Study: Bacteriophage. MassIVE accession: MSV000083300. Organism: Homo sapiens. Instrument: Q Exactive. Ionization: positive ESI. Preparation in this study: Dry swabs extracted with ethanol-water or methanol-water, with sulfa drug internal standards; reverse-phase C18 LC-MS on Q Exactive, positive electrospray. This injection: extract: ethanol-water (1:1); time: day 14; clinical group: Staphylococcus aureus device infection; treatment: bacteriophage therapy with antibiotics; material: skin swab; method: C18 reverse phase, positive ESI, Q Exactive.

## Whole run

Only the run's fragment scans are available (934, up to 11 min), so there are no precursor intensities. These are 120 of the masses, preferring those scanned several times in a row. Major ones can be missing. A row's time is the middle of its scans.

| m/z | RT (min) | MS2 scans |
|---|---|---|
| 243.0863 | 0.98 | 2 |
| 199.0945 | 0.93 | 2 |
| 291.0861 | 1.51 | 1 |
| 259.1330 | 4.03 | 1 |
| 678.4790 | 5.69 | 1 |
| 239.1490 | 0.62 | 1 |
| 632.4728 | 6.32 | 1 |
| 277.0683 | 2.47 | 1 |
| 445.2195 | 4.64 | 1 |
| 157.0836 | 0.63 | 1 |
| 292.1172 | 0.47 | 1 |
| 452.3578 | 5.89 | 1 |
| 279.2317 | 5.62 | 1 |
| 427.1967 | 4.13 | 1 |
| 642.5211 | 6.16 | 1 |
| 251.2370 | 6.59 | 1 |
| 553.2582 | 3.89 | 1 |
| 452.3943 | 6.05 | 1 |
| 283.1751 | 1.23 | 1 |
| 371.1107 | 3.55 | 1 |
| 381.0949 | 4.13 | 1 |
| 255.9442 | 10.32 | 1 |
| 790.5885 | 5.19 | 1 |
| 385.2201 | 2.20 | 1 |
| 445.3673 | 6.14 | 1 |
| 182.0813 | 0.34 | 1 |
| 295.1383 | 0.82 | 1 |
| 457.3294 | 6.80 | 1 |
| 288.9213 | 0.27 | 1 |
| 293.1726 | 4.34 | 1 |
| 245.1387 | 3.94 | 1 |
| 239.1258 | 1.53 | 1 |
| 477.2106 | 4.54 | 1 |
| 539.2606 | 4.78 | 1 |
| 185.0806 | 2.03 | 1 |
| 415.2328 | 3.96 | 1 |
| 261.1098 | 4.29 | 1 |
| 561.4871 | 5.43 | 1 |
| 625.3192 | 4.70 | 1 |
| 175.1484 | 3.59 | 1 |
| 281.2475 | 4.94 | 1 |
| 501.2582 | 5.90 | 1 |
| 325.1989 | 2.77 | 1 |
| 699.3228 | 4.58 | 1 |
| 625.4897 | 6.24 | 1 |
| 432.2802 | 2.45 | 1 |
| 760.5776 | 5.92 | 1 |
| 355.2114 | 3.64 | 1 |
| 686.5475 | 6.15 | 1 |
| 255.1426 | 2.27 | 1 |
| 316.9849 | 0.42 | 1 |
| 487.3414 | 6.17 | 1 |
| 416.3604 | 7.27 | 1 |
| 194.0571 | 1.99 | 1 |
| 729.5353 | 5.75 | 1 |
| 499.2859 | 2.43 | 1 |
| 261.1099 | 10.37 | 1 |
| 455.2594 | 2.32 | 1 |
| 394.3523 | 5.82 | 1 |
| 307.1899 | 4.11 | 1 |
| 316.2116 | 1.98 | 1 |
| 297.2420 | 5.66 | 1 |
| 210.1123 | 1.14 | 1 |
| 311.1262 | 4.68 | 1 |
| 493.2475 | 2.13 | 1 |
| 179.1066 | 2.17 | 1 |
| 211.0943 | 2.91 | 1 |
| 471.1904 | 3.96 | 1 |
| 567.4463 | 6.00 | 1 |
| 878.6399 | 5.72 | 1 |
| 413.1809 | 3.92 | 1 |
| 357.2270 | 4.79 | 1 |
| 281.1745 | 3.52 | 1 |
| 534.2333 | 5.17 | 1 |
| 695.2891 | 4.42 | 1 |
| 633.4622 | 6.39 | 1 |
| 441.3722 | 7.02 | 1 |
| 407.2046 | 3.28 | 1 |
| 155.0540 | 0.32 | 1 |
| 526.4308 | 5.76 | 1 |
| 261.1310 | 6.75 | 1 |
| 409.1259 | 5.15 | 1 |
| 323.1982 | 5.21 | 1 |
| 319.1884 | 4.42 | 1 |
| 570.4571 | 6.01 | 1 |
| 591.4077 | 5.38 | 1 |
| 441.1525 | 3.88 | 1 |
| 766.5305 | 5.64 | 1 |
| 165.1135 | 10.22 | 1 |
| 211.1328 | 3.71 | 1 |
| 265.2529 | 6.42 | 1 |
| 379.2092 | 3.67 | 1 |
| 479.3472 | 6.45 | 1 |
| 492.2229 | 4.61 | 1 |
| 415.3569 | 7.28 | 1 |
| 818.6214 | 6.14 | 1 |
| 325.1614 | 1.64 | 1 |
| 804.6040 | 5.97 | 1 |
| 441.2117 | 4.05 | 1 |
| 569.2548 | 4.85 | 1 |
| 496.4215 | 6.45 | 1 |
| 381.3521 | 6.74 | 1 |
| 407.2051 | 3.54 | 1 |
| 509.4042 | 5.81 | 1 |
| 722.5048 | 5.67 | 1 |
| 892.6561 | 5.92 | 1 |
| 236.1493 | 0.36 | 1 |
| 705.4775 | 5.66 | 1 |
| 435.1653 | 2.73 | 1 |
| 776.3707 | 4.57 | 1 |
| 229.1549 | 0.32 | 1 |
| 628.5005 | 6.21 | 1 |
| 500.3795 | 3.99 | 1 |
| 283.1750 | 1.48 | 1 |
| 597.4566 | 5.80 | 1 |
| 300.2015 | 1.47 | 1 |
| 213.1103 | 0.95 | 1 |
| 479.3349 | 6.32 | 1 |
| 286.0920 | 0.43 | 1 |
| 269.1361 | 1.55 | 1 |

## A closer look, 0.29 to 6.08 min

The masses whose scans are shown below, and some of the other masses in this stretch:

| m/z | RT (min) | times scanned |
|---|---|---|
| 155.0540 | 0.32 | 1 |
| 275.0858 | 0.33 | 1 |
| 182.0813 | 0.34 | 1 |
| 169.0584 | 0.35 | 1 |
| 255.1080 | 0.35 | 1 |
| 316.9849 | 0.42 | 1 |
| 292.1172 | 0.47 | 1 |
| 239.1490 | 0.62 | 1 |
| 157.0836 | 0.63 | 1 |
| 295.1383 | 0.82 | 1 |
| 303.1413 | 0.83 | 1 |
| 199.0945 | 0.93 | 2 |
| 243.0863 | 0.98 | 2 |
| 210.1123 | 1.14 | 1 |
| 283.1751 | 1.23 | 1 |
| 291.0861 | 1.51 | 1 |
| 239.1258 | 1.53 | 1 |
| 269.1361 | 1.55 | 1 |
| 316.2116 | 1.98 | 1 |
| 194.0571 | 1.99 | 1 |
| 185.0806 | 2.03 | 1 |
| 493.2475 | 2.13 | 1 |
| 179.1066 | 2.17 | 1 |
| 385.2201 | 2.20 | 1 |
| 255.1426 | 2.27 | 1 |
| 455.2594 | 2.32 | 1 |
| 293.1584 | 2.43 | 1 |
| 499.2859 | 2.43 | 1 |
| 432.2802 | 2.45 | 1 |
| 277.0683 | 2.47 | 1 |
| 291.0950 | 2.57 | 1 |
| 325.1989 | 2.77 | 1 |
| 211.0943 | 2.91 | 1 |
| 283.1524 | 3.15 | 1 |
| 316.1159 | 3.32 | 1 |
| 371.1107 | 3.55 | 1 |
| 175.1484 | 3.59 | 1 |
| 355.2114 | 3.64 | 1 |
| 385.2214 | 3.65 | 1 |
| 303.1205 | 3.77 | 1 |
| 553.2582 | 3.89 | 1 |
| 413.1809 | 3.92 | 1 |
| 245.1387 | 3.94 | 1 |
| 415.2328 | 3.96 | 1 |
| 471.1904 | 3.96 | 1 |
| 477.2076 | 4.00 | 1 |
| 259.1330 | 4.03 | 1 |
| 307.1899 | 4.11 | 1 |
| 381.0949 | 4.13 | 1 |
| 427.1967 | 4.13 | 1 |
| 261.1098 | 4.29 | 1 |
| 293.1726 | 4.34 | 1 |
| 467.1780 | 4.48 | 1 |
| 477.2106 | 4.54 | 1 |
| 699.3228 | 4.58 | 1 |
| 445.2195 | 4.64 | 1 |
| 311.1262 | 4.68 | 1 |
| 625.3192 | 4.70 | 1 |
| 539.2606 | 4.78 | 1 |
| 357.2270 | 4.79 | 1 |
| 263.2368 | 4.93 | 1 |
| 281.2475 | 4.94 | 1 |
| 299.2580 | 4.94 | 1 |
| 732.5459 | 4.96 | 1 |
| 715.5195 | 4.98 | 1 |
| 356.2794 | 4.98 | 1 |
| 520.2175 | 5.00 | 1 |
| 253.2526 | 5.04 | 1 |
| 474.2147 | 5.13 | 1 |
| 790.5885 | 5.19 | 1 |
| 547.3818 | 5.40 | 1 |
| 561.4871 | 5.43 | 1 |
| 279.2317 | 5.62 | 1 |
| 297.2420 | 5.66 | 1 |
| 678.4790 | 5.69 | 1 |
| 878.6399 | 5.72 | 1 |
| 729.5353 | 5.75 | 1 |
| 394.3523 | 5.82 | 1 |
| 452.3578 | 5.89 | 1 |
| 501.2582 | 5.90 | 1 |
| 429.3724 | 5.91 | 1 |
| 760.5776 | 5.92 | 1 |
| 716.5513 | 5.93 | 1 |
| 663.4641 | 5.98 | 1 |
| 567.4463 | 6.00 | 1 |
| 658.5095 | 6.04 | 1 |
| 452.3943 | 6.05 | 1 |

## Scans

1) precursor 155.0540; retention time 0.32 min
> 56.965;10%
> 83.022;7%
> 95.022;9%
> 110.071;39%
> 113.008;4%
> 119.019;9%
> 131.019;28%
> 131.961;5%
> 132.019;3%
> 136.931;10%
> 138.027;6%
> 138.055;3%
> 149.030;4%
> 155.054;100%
Tentative composition C3H8N4NaO2+. The call may need more than this one scan.

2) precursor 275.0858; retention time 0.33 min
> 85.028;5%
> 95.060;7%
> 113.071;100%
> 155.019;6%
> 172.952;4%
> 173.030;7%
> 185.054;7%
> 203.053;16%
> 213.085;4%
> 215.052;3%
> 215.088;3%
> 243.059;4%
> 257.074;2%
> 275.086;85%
Ranked ion formulas (unconfirmed): C8H16N2NaO7+ 0.12. Low-mass fragments fit 113.071 C5H9N2O+, 95.060 C5H7N2+.

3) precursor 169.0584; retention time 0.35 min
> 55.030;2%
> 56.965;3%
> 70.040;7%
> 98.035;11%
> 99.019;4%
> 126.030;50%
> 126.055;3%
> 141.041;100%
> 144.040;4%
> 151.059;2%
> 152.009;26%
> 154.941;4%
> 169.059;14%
Low-mass fragments fit 98.035 C3H4N3O+.

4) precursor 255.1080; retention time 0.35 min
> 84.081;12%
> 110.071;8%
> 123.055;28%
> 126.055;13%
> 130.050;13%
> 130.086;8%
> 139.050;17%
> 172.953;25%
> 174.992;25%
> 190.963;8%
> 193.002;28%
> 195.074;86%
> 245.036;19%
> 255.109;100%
Low-mass fragments fit 139.050 C6H7N2O2+, 130.050 C5H8NO3+, 126.055 C6H8NO2+, 123.055 C6H7N2O+, 84.081 C5H10N+.

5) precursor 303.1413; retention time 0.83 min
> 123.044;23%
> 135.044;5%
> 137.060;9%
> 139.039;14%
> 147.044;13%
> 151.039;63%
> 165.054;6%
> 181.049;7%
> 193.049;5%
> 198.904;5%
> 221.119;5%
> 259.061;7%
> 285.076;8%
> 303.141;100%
Tentative composition C12H24NaO7+. This ion alone may not settle the call.

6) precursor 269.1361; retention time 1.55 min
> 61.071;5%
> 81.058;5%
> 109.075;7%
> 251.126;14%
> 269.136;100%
Tentative composition C12H22NaO5+. This scan alone may not settle the call.

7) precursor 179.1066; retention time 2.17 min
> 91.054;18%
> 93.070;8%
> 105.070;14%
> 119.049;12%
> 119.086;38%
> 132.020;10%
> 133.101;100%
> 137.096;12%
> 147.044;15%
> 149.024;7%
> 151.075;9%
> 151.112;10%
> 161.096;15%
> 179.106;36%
Ion C11H15O2+, likely [M+H]+ of C11H14O2; structure open.
Possible structures (probability): Loliolide, CC1(C)CC(O)CC2(C)OC(=O)C=C12 as [M+H-H2O]+: 19%; 4a,7-dimethyl-6,8a-dihydro-5H-chromen-2-one, CC1=CC2OC(=O)C=CC2(C)CC1 as [M+H]+: 4%; something else: 77%

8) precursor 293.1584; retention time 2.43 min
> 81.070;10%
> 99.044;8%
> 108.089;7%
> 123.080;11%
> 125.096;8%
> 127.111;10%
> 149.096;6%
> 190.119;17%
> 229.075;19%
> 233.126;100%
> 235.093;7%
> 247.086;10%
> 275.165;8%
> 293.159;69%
Low-mass fragments fit 127.111 C8H15O+, 125.096 C8H13O+, 123.080 C8H11O+, 99.044 C5H7O2+, 81.070 C6H9+.

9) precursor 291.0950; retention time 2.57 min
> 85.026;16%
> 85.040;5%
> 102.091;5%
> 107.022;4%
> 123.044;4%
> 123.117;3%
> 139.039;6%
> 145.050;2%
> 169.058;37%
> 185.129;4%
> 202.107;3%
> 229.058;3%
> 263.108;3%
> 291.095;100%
Ion C12H16N2NaO5+, likely [M+Na]+ of C12H16N2O5; structure open.

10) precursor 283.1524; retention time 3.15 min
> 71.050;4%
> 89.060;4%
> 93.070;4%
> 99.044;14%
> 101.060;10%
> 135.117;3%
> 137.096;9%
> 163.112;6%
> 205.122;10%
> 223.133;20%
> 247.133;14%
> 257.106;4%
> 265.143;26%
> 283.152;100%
Neutral losses: H2O to 265.143, C2H4O2 to 223.133. Low-mass fragments fit 163.112 C11H15O+, 137.096 C9H13O+, 101.060 C5H9O2+, 99.044 C5H7O2+, 89.060 C4H9O2+. Possible markers: 89.060 (polyethylene glycol unit).

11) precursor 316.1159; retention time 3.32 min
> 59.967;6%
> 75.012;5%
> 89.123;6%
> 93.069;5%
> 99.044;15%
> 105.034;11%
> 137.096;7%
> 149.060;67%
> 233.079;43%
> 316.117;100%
Tentative composition C15H19NNaO5+.

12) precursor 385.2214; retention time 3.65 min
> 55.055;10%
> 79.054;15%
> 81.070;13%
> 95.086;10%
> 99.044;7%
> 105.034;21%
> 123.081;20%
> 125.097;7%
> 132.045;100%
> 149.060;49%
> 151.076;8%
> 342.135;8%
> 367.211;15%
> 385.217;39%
Neutral losses: H2O to 367.211. Low-mass fragments fit 123.081 C8H11O+, 95.086 C7H11+, 81.070 C6H9+, 79.054 C6H7+, 55.055 C4H7+.

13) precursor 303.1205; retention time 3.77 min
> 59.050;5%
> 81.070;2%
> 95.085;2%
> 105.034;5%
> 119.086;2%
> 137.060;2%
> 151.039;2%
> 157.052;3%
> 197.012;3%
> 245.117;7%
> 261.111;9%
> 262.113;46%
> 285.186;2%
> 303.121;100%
Tentative composition C15H20NaO5+. This scan alone may not settle the call.

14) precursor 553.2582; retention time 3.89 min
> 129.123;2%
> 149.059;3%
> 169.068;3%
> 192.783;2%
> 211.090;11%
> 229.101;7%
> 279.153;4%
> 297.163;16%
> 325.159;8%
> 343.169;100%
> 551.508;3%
Ranked ion formulas (unconfirmed): C27H41N2O8S+ 0.19.

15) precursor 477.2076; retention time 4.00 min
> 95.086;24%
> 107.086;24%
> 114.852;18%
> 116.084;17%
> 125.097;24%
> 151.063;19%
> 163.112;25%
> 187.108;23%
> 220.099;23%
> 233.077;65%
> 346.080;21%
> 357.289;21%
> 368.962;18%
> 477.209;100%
Ranked ion formulas (unconfirmed): C20H33N2O11+ 0.16. Low-mass fragments fit 163.112 C11H15O+, 125.097 C8H13O+, 107.086 C8H11+, 95.086 C7H11+.

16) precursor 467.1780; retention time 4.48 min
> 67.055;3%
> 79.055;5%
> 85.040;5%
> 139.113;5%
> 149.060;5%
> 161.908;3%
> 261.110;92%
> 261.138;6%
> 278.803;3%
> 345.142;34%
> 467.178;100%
Ranked ion formulas (unconfirmed): C21H31N4O4S2+ 0.11. Low-mass fragments fit 85.040 C3H5N2O+, 79.055 C6H7+.

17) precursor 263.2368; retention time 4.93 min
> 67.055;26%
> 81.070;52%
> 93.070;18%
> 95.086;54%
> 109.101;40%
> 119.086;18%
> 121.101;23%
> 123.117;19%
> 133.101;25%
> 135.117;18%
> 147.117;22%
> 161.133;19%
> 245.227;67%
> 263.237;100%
Ion formula C18H31O+; adduct and structure open. Likely class: Fatty Acyls.

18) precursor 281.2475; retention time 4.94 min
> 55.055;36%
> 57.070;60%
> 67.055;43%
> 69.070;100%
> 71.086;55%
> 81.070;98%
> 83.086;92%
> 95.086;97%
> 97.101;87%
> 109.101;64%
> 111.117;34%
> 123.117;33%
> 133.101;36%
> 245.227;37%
Ion formula C18H33O2+; adduct and structure open. Likely class: Fatty Acyls.

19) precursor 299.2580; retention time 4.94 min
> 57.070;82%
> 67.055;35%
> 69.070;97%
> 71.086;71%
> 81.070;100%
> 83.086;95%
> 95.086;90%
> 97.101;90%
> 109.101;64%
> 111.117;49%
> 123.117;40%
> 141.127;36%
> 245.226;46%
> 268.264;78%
Ion formula C18H35O3+; adduct and structure open.

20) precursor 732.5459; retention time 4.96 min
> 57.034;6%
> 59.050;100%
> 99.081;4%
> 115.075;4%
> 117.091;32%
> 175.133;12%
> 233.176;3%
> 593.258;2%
C36H74O13, seen as [M+NH4]+; assigned to PPG (12), CC(O)COC(C)COC(C)COC(C)COC(C)COC(C)COC(C)COC(C)COC(C)COC(C)COC(C)COC(C)CO. Likely class: Organooxygen compounds.
Possible structures for C36H74O13 [M+NH4]+ (probability): PPG (12), CC(O)COC(C)COC(C)COC(C)COC(C)COC(C)COC(C)COC(C)COC(C)COC(C)COC(C)COC(C)CO: 95%; something else: 5%

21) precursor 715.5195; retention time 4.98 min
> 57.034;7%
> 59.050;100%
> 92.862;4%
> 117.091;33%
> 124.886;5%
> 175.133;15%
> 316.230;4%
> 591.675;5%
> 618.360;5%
Elutes with scan 20, and the two masses fit one molecule, C36H74O13, as [M+NH4]+ there and [M+H]+ here. Likely PPG (12), CC(O)COC(C)COC(C)COC(C)COC(C)COC(C)COC(C)COC(C)COC(C)COC(C)COC(C)COC(C)CO (C36H74O13, [M+H]+). Likely class: Organooxygen compounds.
Possible structures for C36H74O13 [M+H]+ (probability): PPG (12), CC(O)COC(C)COC(C)COC(C)COC(C)COC(C)COC(C)COC(C)COC(C)COC(C)COC(C)COC(C)CO: 86%; something else: 14%

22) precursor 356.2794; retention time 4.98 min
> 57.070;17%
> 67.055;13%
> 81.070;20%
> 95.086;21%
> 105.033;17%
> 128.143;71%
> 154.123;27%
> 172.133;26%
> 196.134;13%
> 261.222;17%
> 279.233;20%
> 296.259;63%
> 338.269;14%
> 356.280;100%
Ion formula C20H38NO4+; adduct and structure open.

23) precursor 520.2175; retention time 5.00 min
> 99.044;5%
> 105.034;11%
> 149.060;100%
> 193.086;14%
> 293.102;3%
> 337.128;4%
Ion C26H34NO10+, likely [M+NH4]+ of C26H30O10; structure open.
Possible structures for C26H30O10 [M+NH4]+ (probability): O=C(CCC(=O)OCCOCCOC(=O)c1ccccc1)OCCOCCOC(=O)c1ccccc1 (in silico): 23%; something else: 77%

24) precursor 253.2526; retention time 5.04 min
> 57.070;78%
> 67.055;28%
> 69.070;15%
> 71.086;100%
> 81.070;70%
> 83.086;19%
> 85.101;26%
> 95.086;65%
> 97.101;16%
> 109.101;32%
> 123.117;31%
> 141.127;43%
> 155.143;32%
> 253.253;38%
Ion formula C17H33O+; adduct and structure open. Likely class: Fatty Acyls.

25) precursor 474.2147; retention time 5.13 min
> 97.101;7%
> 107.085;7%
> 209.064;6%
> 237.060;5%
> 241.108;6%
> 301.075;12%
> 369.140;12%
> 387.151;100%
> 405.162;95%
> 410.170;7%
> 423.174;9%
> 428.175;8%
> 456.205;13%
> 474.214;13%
Ranked ion formulas (unconfirmed): C22H36NO8S+ 0.22. Neutral losses: H2O to 456.205. Low-mass fragments fit 107.085 C8H11+, 97.101 C7H13+.

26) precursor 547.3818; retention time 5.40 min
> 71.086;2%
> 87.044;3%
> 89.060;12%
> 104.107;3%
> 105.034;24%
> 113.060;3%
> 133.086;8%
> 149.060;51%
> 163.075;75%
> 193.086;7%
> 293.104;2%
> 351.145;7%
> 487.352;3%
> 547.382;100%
[M+Na]+ of C27H56O9; a weak lead is CCCCCCCCCCCOCCOCCOCCOCCOCCOCCOCCOCCO or something close to it. Likely class: Organooxygen compounds. This ion alone may not settle the call.

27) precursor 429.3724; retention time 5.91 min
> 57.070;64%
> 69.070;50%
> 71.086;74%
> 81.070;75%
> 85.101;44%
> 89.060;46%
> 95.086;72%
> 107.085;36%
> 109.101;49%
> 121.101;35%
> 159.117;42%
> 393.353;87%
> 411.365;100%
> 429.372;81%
Ion C29H49O2+, likely [M+H]+ of C29H48O2; structure open. Likely class: Steroids and steroid derivatives.
Possible structures for C29H48O2 [M+H]+ (probability): CCC(CCC(C)C1CCC2C3C(=O)C=C4CC(O)CCC4(C)C3CCC12C)C(C)C: 22%; 6alpha-hydroxystigmast-4-en-3-one, CCC(CCC(C)C1CCC2C3CC(O)C4=CC(=O)CCC4(C)C3CCC12C)C(C)C: 10%; CCC(CCC(C)C1CCC2C3C(C=O)=C4CC(O)CCC4(C)C3CCC12C)C(C)C: 5%; something else: 63%

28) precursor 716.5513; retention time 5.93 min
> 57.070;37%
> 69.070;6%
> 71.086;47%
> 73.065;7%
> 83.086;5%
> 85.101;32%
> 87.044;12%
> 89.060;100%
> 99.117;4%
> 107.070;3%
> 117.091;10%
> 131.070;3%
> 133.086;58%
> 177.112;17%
[M+NH4]+ of C36H74O12; a weak lead is CCCCCCCCCCCCCCOCCOCCOCCOCCOCCOCCOCCOCCOCCOCCOCCO or something close to it. Likely class: Organooxygen compounds.

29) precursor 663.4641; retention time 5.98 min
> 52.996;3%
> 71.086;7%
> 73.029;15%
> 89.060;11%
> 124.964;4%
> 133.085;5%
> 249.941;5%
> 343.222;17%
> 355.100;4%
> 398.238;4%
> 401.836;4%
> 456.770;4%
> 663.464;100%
Tentative composition C33H68NaO11+. This ion alone may not settle the call.

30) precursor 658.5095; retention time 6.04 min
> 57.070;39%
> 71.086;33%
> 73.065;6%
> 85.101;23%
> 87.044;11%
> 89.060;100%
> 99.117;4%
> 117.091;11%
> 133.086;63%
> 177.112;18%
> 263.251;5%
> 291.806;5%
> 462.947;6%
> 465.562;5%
[M+NH4]+ of C33H68O11; a weak lead is C13-Alcohol-10-ethoxylate, CCCCCCCCCCCCCOCCOCCOCCOCCOCCOCCOCCOCCOCCOCCO or something close to it. Likely class: Organooxygen compounds.
Possible structures for C33H68O11 [M+NH4]+ (probability): C13-Alcohol-10-ethoxylate, CCCCCCCCCCCCCOCCOCCOCCOCCOCCOCCOCCOCCOCCOCCO: 38%; CC(C)CCCCCCCCCCOCCOCCOCCOCCOCCOCCOCCOCCOCCOCCO: 4%; something else: 58%

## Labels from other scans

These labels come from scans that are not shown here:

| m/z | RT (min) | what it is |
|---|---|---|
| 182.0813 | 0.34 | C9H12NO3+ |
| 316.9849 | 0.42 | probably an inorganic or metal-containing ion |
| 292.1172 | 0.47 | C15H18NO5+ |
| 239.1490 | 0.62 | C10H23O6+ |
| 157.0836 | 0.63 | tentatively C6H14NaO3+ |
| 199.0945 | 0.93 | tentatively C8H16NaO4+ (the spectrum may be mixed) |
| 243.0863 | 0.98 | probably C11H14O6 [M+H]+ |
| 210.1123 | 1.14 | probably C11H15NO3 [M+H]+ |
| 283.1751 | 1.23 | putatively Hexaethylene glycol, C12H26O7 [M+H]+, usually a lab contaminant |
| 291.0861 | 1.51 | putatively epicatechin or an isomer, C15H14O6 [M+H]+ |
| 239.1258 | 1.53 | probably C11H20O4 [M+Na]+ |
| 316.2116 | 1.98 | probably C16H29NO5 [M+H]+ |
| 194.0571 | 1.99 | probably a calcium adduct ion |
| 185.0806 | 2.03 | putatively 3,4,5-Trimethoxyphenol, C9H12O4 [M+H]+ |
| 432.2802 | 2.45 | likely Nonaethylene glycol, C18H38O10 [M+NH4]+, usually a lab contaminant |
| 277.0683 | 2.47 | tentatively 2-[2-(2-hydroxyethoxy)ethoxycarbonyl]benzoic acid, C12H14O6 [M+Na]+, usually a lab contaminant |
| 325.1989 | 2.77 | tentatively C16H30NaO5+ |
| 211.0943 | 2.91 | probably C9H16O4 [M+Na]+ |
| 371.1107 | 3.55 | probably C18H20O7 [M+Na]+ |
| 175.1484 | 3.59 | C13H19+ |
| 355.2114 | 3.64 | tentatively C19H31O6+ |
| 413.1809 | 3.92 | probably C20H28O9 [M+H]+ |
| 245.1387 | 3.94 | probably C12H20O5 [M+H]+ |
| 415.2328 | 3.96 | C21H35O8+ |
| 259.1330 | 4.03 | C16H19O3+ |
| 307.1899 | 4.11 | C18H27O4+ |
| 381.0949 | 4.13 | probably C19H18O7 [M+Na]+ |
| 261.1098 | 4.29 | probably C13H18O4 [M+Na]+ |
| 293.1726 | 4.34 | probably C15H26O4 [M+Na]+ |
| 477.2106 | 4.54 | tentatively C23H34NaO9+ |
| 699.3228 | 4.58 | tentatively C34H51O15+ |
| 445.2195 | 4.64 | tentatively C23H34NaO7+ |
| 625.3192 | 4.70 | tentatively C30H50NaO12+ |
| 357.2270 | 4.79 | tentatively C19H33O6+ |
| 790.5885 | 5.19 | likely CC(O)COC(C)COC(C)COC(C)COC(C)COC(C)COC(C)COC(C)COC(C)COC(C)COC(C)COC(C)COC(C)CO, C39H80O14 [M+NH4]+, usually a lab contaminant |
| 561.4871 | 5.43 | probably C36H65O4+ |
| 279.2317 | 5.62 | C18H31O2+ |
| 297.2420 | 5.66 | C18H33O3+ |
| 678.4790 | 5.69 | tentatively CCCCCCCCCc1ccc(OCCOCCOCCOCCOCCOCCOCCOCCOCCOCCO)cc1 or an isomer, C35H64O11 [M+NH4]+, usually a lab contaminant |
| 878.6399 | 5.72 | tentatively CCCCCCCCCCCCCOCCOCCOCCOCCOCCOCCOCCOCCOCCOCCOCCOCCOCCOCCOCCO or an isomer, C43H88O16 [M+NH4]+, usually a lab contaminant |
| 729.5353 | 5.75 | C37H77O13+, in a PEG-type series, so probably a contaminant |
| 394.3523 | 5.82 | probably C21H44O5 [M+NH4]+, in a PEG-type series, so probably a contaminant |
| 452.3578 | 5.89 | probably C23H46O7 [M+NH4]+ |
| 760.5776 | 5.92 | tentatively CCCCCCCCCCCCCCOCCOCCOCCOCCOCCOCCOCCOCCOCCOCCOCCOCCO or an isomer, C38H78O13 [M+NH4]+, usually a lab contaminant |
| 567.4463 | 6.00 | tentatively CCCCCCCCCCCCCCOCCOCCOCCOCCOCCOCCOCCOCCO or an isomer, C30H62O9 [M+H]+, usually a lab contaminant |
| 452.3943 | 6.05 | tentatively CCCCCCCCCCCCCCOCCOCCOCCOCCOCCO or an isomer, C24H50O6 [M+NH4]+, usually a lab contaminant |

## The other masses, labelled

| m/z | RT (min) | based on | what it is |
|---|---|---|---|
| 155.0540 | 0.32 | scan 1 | tentatively C3H8N4NaO2+ |
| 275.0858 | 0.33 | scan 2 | not assigned |
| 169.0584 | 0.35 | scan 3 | not assigned |
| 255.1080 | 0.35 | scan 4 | not assigned |
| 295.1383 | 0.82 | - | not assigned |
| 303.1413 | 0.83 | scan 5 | tentatively C12H24NaO7+ |
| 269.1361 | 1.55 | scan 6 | tentatively C12H22NaO5+ |
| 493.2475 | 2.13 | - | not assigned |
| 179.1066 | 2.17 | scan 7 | probably C11H14O2 [M+H]+ |
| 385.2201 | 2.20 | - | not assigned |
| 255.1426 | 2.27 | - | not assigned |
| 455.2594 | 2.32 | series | probably a PEG-type polymer or detergent, in a series 44.026 Da apart in neutral mass |
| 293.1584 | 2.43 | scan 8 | not assigned |
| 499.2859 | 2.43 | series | probably a PEG-type polymer or detergent, in a series 44.026 Da apart in neutral mass |
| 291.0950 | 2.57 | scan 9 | probably C12H16N2O5 [M+Na]+ |
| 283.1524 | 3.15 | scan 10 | not assigned |
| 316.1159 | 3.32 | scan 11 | tentatively C15H19NNaO5+ |
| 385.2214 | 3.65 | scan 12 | not assigned |
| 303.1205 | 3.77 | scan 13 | tentatively C15H20NaO5+ |
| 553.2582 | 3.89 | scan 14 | not assigned |
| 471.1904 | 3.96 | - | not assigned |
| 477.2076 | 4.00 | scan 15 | not assigned |
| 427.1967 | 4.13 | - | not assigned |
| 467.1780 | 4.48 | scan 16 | not assigned |
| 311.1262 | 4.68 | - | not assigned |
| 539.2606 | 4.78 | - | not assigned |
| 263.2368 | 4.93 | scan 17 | C18H31O+ |
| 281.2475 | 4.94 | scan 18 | C18H33O2+ |
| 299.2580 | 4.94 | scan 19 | C18H35O3+ |
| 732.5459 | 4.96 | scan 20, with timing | probably [M+NH4]+ of the molecule that gives 715.5195 (likely PPG (12)), usually a lab contaminant |
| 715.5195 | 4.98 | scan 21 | likely PPG (12), C36H74O13 [M+H]+, usually a lab contaminant |
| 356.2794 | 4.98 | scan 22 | C20H38NO4+ |
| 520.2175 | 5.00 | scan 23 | probably C26H30O10 [M+NH4]+ |
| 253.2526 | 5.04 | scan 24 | C17H33O+ |
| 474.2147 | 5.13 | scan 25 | not assigned |
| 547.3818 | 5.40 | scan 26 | tentatively CCCCCCCCCCCOCCOCCOCCOCCOCCOCCOCCOCCO or an isomer, C27H56O9 [M+Na]+, usually a lab contaminant |
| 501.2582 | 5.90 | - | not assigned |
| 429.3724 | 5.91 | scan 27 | probably C29H48O2 [M+H]+ |
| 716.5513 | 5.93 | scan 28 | tentatively CCCCCCCCCCCCCCOCCOCCOCCOCCOCCOCCOCCOCCOCCOCCOCCO or an isomer, C36H74O12 [M+NH4]+, usually a lab contaminant |
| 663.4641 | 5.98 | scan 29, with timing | probably [M+Na]+ of the molecule that gives 658.5095 (tentatively C13-Alcohol-10-ethoxylate or an isomer), usually a lab contaminant |
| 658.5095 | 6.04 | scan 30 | tentatively C13-Alcohol-10-ethoxylate or an isomer, C33H68O11 [M+NH4]+, usually a lab contaminant |

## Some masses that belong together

- At 4.98 min, 2 masses probably come from one molecule, likely PPG (12) (C36H74O13), usually a lab contaminant: 715.5195 [M+H]+ and 732.5459 [M+NH4]+.
- At 6.04 min, 2 masses probably come from one molecule, tentatively C13-Alcohol-10-ethoxylate or an isomer (C33H68O11), usually a lab contaminant: 658.5095 [M+NH4]+ and 663.4641 [M+Na]+.